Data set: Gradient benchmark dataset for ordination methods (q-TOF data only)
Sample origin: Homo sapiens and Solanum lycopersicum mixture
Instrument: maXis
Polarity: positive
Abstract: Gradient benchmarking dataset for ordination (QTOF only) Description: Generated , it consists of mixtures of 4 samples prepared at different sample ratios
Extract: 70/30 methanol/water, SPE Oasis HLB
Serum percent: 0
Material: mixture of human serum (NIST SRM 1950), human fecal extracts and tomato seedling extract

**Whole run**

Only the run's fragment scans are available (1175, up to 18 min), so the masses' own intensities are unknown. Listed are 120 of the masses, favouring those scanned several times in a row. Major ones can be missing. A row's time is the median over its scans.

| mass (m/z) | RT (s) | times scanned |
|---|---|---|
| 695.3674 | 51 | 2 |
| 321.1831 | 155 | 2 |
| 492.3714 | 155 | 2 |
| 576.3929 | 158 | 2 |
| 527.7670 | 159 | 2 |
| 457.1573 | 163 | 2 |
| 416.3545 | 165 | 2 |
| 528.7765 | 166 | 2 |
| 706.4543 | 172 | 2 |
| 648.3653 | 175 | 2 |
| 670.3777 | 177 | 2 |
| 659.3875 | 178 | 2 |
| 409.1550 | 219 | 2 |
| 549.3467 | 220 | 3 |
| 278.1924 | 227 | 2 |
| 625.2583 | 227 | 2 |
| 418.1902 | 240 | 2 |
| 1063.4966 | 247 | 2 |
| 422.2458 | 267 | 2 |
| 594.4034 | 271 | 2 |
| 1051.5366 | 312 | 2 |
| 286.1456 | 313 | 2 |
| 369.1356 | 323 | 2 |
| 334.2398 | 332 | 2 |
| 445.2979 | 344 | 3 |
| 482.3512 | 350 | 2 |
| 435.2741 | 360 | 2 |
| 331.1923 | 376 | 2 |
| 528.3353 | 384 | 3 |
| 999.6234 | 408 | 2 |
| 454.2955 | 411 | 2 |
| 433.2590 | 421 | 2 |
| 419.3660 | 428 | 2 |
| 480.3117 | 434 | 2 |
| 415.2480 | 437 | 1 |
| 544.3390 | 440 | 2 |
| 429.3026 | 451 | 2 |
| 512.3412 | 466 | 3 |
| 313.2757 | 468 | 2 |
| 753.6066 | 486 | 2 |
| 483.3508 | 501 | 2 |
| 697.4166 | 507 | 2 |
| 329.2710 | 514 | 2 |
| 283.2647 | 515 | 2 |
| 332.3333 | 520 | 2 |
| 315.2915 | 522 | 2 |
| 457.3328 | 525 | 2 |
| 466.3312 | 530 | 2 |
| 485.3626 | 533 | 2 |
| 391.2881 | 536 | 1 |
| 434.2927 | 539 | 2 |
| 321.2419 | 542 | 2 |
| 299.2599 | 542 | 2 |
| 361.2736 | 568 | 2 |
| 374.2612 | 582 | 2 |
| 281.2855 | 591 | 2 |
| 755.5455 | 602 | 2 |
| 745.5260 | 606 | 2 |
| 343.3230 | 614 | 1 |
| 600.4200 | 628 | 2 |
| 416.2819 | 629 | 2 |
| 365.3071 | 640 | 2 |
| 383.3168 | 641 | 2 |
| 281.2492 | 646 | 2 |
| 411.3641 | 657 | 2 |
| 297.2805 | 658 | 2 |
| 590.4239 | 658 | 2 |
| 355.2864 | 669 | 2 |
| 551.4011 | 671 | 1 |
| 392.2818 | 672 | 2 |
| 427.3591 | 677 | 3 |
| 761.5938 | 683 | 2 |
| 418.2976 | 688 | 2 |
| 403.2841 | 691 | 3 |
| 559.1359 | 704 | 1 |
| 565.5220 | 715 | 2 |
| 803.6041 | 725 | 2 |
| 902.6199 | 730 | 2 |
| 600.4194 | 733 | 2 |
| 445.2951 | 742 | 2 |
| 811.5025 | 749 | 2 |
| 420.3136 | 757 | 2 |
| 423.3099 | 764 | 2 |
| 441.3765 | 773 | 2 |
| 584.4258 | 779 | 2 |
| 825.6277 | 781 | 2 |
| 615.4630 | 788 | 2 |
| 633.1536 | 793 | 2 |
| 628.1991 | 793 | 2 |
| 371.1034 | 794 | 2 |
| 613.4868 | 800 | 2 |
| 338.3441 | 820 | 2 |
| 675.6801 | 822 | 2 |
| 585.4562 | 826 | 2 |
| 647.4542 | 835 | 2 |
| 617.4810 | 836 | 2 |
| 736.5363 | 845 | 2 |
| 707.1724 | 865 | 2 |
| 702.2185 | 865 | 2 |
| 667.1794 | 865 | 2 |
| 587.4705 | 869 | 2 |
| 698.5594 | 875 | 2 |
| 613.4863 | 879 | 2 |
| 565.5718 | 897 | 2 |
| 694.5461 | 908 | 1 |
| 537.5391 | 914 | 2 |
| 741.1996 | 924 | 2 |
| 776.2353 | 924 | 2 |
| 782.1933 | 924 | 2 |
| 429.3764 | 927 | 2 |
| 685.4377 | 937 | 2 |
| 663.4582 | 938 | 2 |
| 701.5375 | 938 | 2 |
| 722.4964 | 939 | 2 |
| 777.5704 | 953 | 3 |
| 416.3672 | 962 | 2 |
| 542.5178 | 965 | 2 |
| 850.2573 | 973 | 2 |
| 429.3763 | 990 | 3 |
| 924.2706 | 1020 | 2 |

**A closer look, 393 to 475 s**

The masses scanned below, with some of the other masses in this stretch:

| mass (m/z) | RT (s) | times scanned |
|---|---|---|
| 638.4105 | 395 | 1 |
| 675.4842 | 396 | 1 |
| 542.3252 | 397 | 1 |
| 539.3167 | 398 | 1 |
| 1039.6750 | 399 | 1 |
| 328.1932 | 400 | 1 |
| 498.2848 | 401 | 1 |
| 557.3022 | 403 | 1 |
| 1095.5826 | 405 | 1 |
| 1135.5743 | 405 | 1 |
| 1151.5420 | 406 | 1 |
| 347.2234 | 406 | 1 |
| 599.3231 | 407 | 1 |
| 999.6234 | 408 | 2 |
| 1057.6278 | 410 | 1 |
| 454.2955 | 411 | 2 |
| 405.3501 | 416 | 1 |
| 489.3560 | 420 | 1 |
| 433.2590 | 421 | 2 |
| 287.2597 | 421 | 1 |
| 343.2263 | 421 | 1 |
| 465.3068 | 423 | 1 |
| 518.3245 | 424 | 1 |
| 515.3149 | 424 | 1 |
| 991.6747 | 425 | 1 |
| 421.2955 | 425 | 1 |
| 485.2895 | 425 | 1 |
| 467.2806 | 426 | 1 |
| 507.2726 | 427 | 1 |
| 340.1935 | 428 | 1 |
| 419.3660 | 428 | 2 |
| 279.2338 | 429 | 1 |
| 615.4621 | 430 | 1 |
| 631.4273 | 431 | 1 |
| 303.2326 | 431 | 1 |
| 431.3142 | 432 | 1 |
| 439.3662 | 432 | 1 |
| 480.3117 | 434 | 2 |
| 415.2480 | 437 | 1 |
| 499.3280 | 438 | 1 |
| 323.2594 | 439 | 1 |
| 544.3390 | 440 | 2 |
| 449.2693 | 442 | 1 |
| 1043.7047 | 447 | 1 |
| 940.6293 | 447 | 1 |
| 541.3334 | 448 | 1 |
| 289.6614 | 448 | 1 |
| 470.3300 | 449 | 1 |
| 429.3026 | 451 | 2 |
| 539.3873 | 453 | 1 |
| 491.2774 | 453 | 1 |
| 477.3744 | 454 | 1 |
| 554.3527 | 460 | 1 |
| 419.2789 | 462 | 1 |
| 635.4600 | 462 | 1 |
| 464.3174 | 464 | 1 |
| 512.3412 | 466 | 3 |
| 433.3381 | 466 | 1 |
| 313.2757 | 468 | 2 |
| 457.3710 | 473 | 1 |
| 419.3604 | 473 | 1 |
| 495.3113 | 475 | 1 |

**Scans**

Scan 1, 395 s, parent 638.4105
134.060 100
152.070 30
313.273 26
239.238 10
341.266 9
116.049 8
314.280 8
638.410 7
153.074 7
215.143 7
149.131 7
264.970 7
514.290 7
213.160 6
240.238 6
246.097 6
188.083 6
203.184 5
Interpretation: Best ion formula, uncertain: C38H56NO7+.
Annotated peaks: 116.049 C8H6N+; 134.060 C8H8NO+; 152.070 C8H10NO2+; 215.143 C15H19O+; 239.238 C16H31O+; 246.097 C10H16NO6+; 313.273 C19H37O3+; 638.410 C38H56NO7+ precursor

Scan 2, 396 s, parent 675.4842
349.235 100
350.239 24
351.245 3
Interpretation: Best ion formula, uncertain: C38H68NaO8+.
Annotated peaks: 349.235 C19H34NaO4+

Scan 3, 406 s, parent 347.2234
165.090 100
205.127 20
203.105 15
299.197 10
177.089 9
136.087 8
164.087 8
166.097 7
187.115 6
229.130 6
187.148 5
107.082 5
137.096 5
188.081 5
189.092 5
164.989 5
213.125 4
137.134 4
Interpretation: C21H31O4+; most likely C21H30O4 as [M+H]+. No structure assigned.

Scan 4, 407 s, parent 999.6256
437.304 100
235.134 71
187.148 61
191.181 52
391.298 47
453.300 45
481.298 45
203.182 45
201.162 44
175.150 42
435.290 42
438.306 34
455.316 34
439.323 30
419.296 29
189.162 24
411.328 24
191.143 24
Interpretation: Not annotated.

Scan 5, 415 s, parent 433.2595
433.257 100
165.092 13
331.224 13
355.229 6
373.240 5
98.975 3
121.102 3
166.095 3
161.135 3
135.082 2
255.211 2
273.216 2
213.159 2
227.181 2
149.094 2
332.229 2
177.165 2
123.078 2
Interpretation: Best ion formula, uncertain: C23H38NaO6+. A better scan would help confirm this.

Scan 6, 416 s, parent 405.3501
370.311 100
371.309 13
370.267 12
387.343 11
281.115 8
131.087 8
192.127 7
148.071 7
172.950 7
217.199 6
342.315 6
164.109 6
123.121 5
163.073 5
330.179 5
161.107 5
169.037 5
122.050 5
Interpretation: Best ion formula, uncertain: C25H45N2O2+.
Structure candidates for C25H41NO2 [M+NH4]+, most likely first: 0.08 CCC1C(O)C2C3CCC(C(C)CC#N)C3(C)CCC2C2(C)CCC(O)CC12; 0.06 CNC(=O)CCC(C)C1CCC2C3CC=C4CC(O)CCC4(C)C3CCC12C; 0.86 not listed
Annotated peaks: 161.107 C10H13N2+; 342.315 C24H40N+ (CH5NO2 lost); 370.311 C25H40NO+ (H2O + NH3 lost)

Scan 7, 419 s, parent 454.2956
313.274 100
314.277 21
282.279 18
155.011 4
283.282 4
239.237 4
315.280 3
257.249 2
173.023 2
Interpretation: Fragments are those of a lysophosphatidylethanolamine. Mass fits LPE 16:0, C21H44NO7P, as [M+H]+.
Annotated peaks: 155.011 C3H8O5P+; 282.279 C18H36NO+; 313.274 C19H37O3+

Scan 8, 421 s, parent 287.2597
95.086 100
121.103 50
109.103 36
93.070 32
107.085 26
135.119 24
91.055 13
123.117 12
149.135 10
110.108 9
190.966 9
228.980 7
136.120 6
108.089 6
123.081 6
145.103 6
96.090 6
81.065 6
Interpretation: Best ion formula, uncertain: C17H35O3+. This ion alone may not settle the call.
Annotated peaks: 93.070 C7H9+; 95.086 C7H11+; 107.085 C8H11+; 123.081 C8H11O+; 123.117 C9H15+

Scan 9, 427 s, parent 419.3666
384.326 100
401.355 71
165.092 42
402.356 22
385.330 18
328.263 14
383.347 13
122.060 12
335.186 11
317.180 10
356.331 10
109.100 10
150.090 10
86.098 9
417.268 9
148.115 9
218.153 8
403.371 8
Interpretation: Best ion formula, uncertain: C26H47N2O2+.
Annotated peaks: 122.060 C7H8NO+; 165.092 C10H13O2+; 218.153 C14H20NO+; 356.331 C25H42N+ (CH5NO2 lost); 384.326 C26H42NO+ (H2O + NH3 lost); 401.355 C26H45N2O+ (H2O lost)

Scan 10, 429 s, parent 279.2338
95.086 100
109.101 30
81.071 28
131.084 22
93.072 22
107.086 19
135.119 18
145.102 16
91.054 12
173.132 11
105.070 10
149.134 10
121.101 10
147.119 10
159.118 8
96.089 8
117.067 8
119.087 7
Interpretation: Composition C18H31O2+; not identified further. A better scan would help confirm this.
Annotated peaks: 81.071 C6H9+; 91.054 C7H7+; 95.086 C7H11+; 105.070 C8H9+; 107.086 C8H11+; 109.101 C8H13+; 121.101 C9H13+

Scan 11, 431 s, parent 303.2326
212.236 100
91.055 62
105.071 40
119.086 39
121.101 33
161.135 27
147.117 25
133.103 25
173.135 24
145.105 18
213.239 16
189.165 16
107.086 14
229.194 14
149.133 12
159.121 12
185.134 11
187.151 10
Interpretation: Best ion formula, uncertain: C20H31O2+. May be an in-source fragment.

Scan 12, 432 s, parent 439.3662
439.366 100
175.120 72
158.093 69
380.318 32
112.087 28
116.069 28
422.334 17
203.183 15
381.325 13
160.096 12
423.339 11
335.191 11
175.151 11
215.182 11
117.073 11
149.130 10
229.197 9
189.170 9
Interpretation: A weak lead: FA 18:1 amide of arginine, C24H46N4O3, [M+H]+.
Annotated peaks: 112.087 C5H10N3+; 158.093 C6H12N3O2+; 175.120 C6H15N4O2+; 380.318 C23H42NO3+ (CH5N3 lost); 439.366 C24H47N4O3+ precursor

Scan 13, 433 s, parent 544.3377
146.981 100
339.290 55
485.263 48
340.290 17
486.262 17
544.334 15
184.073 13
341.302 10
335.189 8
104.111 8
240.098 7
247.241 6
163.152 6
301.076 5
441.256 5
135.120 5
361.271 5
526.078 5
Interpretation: Best ion formula, uncertain: C26H52NNaO7P+. A better scan would help confirm this.
Annotated peaks: 339.290 C21H39O3+; 361.271 C21H38NaO3+; 485.263 C23H43NaO7P+ (C3H9N lost); 486.262 C22H42NNaO7P+ (C4H10 lost); 544.334 C26H52NNaO7P+ precursor

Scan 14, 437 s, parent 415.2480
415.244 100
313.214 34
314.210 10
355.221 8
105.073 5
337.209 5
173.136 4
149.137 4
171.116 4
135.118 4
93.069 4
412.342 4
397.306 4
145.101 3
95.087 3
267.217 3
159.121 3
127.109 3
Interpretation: Best ion formula, uncertain: C23H36NaO5+.
Annotated peaks: 135.118 C10H15+; 145.101 C11H13+; 171.116 C13H15+; 313.214 C19H30NaO2+; 415.244 C23H36NaO5+ precursor

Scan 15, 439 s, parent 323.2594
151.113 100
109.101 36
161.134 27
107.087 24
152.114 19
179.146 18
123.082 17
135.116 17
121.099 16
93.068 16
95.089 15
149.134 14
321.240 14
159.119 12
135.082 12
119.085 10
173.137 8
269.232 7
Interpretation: Composition C20H35O3+; not identified further.

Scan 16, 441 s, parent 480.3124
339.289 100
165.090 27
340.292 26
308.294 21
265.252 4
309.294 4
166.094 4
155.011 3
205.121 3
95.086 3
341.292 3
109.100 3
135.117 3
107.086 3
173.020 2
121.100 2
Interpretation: [M+H]+ of LPE 18:1, C23H46NO7P (rule-based lipid annotation). Double-bond position and branching are not determined.
Annotated peaks: 165.090 C10H13O2+; 265.252 C18H33O+; 308.294 C20H38NO+; 339.289 C21H39O3+

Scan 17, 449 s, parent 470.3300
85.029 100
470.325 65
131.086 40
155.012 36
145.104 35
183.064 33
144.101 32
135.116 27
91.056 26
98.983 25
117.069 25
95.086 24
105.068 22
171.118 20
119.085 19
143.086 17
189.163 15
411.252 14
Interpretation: Composition C29H44NO4+; not identified further.
Annotated peaks: 85.029 C4H5O2+; 95.086 C7H11+; 117.069 C9H9+; 119.085 C9H11+; 131.086 C10H11+; 135.116 C10H15+; 143.086 C11H11+; 144.101 C7H14NO2+; 171.118 C13H15+; 189.163 C14H21+; 411.252 C26H35O4+ (C3H9N lost); 470.325 C29H44NO4+ precursor

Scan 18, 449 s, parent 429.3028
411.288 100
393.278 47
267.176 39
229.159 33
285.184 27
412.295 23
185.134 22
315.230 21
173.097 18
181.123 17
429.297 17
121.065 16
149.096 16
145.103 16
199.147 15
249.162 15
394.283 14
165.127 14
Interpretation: C27H41O4+; most likely C27H40O4 as [M+H]+. No structure assigned.
Annotated peaks: 121.065 C8H9O+; 149.096 C10H13O+; 165.127 C11H17O+; 173.097 C12H13O+; 181.123 C11H17O2+; 185.134 C14H17+; 229.159 C16H21O+; 267.176 C19H23O+; 285.184 C19H25O2+; 315.230 C21H31O2+; 393.278 C27H37O2+ (2 H2O lost); 411.288 C27H39O3+ (H2O lost); 412.295 C27H40O3+•; 429.297 C27H41O4+ precursor

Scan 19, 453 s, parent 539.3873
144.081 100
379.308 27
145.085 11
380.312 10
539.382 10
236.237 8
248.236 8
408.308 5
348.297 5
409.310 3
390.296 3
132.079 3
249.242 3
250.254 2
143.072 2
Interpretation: C33H51N2O4+; most likely C33H50N2O4 as [M+H]+. No structure assigned.
Annotated peaks: 144.081 C10H10N+; 236.237 C16H30N+; 379.308 C23H41NO3+•; 539.382 C33H51N2O4+ precursor

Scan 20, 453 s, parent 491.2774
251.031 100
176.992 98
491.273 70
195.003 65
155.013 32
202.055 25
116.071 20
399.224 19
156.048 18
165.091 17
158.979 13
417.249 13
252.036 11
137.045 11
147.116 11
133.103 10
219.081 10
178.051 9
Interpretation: Low-mass fragments fit 147.116 C11H15+, 116.071 C5H10NO2+.

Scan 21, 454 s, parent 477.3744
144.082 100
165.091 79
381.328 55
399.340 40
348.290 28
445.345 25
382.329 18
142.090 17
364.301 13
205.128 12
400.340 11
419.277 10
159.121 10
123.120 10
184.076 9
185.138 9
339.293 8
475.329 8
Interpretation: Neutral losses: CH4O to 445.345. Low-mass fragments fit 144.082 C10H10N+.

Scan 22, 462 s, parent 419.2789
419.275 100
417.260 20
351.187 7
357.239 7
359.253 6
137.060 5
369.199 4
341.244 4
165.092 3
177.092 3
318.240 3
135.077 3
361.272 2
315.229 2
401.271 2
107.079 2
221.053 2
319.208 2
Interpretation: Best ion formula, uncertain: C23H40NaO5+. A better scan would help confirm this.

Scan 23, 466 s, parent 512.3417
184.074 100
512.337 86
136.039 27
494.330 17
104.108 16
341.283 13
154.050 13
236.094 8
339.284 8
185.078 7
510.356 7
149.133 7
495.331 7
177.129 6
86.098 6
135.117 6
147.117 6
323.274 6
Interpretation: Neutral losses: H2O to 494.330. Low-mass fragments fit 149.133 C11H17+, 147.117 C11H15+, 135.117 C10H15+, 104.108 C5H14NO+.

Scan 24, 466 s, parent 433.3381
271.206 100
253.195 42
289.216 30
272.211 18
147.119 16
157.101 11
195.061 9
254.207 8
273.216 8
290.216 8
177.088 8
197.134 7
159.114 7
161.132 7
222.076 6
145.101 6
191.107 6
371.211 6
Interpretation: Low-mass fragments fit 161.132 C12H17+, 157.101 C12H13+, 145.101 C11H13+.

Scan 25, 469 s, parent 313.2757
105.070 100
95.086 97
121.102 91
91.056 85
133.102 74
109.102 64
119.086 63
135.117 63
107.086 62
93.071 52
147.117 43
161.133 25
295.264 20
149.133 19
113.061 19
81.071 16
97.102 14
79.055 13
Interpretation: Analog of heptadeca-6,16-diene-1,2,4-triol (C=CCCCCCCCCC=CCC(O)CC(O)CO); mass difference +28.0313, +C2H4. That gives C19H36O3 ([M+H]+). The link is tentative.
Annotated peaks: 79.055 C6H7+; 93.071 C7H9+; 95.086 C7H11+; 105.070 C8H9+; 107.086 C8H11+; 109.102 C8H13+; 119.086 C9H11+; 121.102 C9H13+; 133.102 C10H13+; 135.117 C10H15+; 147.117 C11H15+; 149.133 C11H17+; 161.133 C12H17+; 295.264 C19H35O2+ (H2O lost)

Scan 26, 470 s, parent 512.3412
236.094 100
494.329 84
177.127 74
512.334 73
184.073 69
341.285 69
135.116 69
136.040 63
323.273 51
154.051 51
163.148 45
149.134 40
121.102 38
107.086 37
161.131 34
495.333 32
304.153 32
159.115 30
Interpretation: Neutral losses: H2O to 494.329. Low-mass fragments fit 163.148 C12H19+, 154.051 C7H8NO3+, 135.116 C10H15+, 121.102 C9H13+, 107.086 C8H11+.

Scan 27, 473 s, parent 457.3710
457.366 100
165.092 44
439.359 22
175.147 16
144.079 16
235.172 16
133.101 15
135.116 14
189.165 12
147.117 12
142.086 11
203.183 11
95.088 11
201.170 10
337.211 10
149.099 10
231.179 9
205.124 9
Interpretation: Composition C30H49O3+; not identified further.

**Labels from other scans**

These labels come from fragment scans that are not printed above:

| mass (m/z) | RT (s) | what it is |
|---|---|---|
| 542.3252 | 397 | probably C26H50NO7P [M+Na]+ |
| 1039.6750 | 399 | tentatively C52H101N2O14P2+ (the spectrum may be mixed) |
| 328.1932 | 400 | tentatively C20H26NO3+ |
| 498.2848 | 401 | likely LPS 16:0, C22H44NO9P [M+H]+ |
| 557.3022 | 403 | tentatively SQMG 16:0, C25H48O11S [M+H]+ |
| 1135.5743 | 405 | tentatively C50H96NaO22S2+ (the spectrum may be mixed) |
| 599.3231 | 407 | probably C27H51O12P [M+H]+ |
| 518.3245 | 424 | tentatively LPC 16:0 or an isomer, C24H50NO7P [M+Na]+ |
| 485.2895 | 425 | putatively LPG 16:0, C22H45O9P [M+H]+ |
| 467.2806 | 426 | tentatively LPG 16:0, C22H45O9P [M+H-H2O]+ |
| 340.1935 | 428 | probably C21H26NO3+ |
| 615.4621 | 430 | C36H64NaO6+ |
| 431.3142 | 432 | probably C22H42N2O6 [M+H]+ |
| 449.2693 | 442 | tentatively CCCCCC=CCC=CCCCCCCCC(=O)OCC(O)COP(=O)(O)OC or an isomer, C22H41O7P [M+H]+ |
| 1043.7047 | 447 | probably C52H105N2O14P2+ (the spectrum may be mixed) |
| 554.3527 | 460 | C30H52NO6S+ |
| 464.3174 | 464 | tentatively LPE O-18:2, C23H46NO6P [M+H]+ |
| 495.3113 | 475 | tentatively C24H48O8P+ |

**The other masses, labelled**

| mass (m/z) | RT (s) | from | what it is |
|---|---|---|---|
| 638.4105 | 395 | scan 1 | tentatively C38H56NO7+ |
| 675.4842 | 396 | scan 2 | tentatively C38H68NaO8+ |
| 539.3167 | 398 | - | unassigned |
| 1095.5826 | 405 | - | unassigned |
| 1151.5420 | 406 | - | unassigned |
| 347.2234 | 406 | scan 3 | probably C21H30O4 [M+H]+ |
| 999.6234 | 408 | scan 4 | unassigned |
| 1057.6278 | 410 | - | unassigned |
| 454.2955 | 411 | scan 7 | LPE 16:0, C21H44NO7P [M+H]+ |
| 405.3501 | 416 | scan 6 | tentatively C25H45N2O2+ |
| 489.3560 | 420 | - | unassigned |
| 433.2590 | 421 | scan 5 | tentatively C23H38NaO6+ |
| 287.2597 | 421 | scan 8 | tentatively C17H35O3+ |
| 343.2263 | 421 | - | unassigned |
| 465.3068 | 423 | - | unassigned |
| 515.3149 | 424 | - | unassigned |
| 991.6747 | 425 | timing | probably [2M+H]+ of the molecule that gives 518.3245 (tentatively LPC 16:0 or an isomer) |
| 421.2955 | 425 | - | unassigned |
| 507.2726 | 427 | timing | probably [M+Na]+ of the molecule that gives 485.2895 (putatively LPG 16:0) |
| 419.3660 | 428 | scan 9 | tentatively C26H47N2O2+ |
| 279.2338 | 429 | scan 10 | probably C18H31O2+ |
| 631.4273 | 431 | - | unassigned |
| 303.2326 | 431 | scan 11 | tentatively C20H31O2+ |
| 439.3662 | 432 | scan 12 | tentatively FA 18:1 amide of arginine, C24H46N4O3 [M+H]+ |
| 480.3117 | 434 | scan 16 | LPE 18:1, C23H46NO7P [M+H]+ |
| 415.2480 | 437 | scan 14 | tentatively C23H36NaO5+ |
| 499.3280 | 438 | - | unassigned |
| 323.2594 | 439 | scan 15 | probably C20H35O3+ |
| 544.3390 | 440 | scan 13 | tentatively C26H52NNaO7P+ |
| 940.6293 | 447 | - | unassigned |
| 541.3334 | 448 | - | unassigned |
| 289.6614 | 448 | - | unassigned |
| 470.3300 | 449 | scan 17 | C29H44NO4+ |
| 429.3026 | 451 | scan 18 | probably C27H40O4 [M+H]+ |
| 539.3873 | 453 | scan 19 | probably C33H50N2O4 [M+H]+ |
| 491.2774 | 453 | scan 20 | unassigned |
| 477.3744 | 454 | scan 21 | unassigned |
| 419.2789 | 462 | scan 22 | tentatively C23H40NaO5+ |
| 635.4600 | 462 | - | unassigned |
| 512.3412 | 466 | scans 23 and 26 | unassigned |
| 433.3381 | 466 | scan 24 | unassigned |
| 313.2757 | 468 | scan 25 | probably C19H36O3 [M+H]+ |
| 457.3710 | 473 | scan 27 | probably C30H49O3+ |
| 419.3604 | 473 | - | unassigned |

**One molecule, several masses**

- At 424 s, 2 masses probably come from one molecule, tentatively LPC 16:0 or an isomer (C24H50NO7P): 518.3245 [M+Na]+ and 991.6747 [2M+H]+.
- At 425 s, 2 masses probably come from one molecule, putatively LPG 16:0 (C22H45O9P): 485.2895 [M+H]+ and 507.2726 [M+Na]+.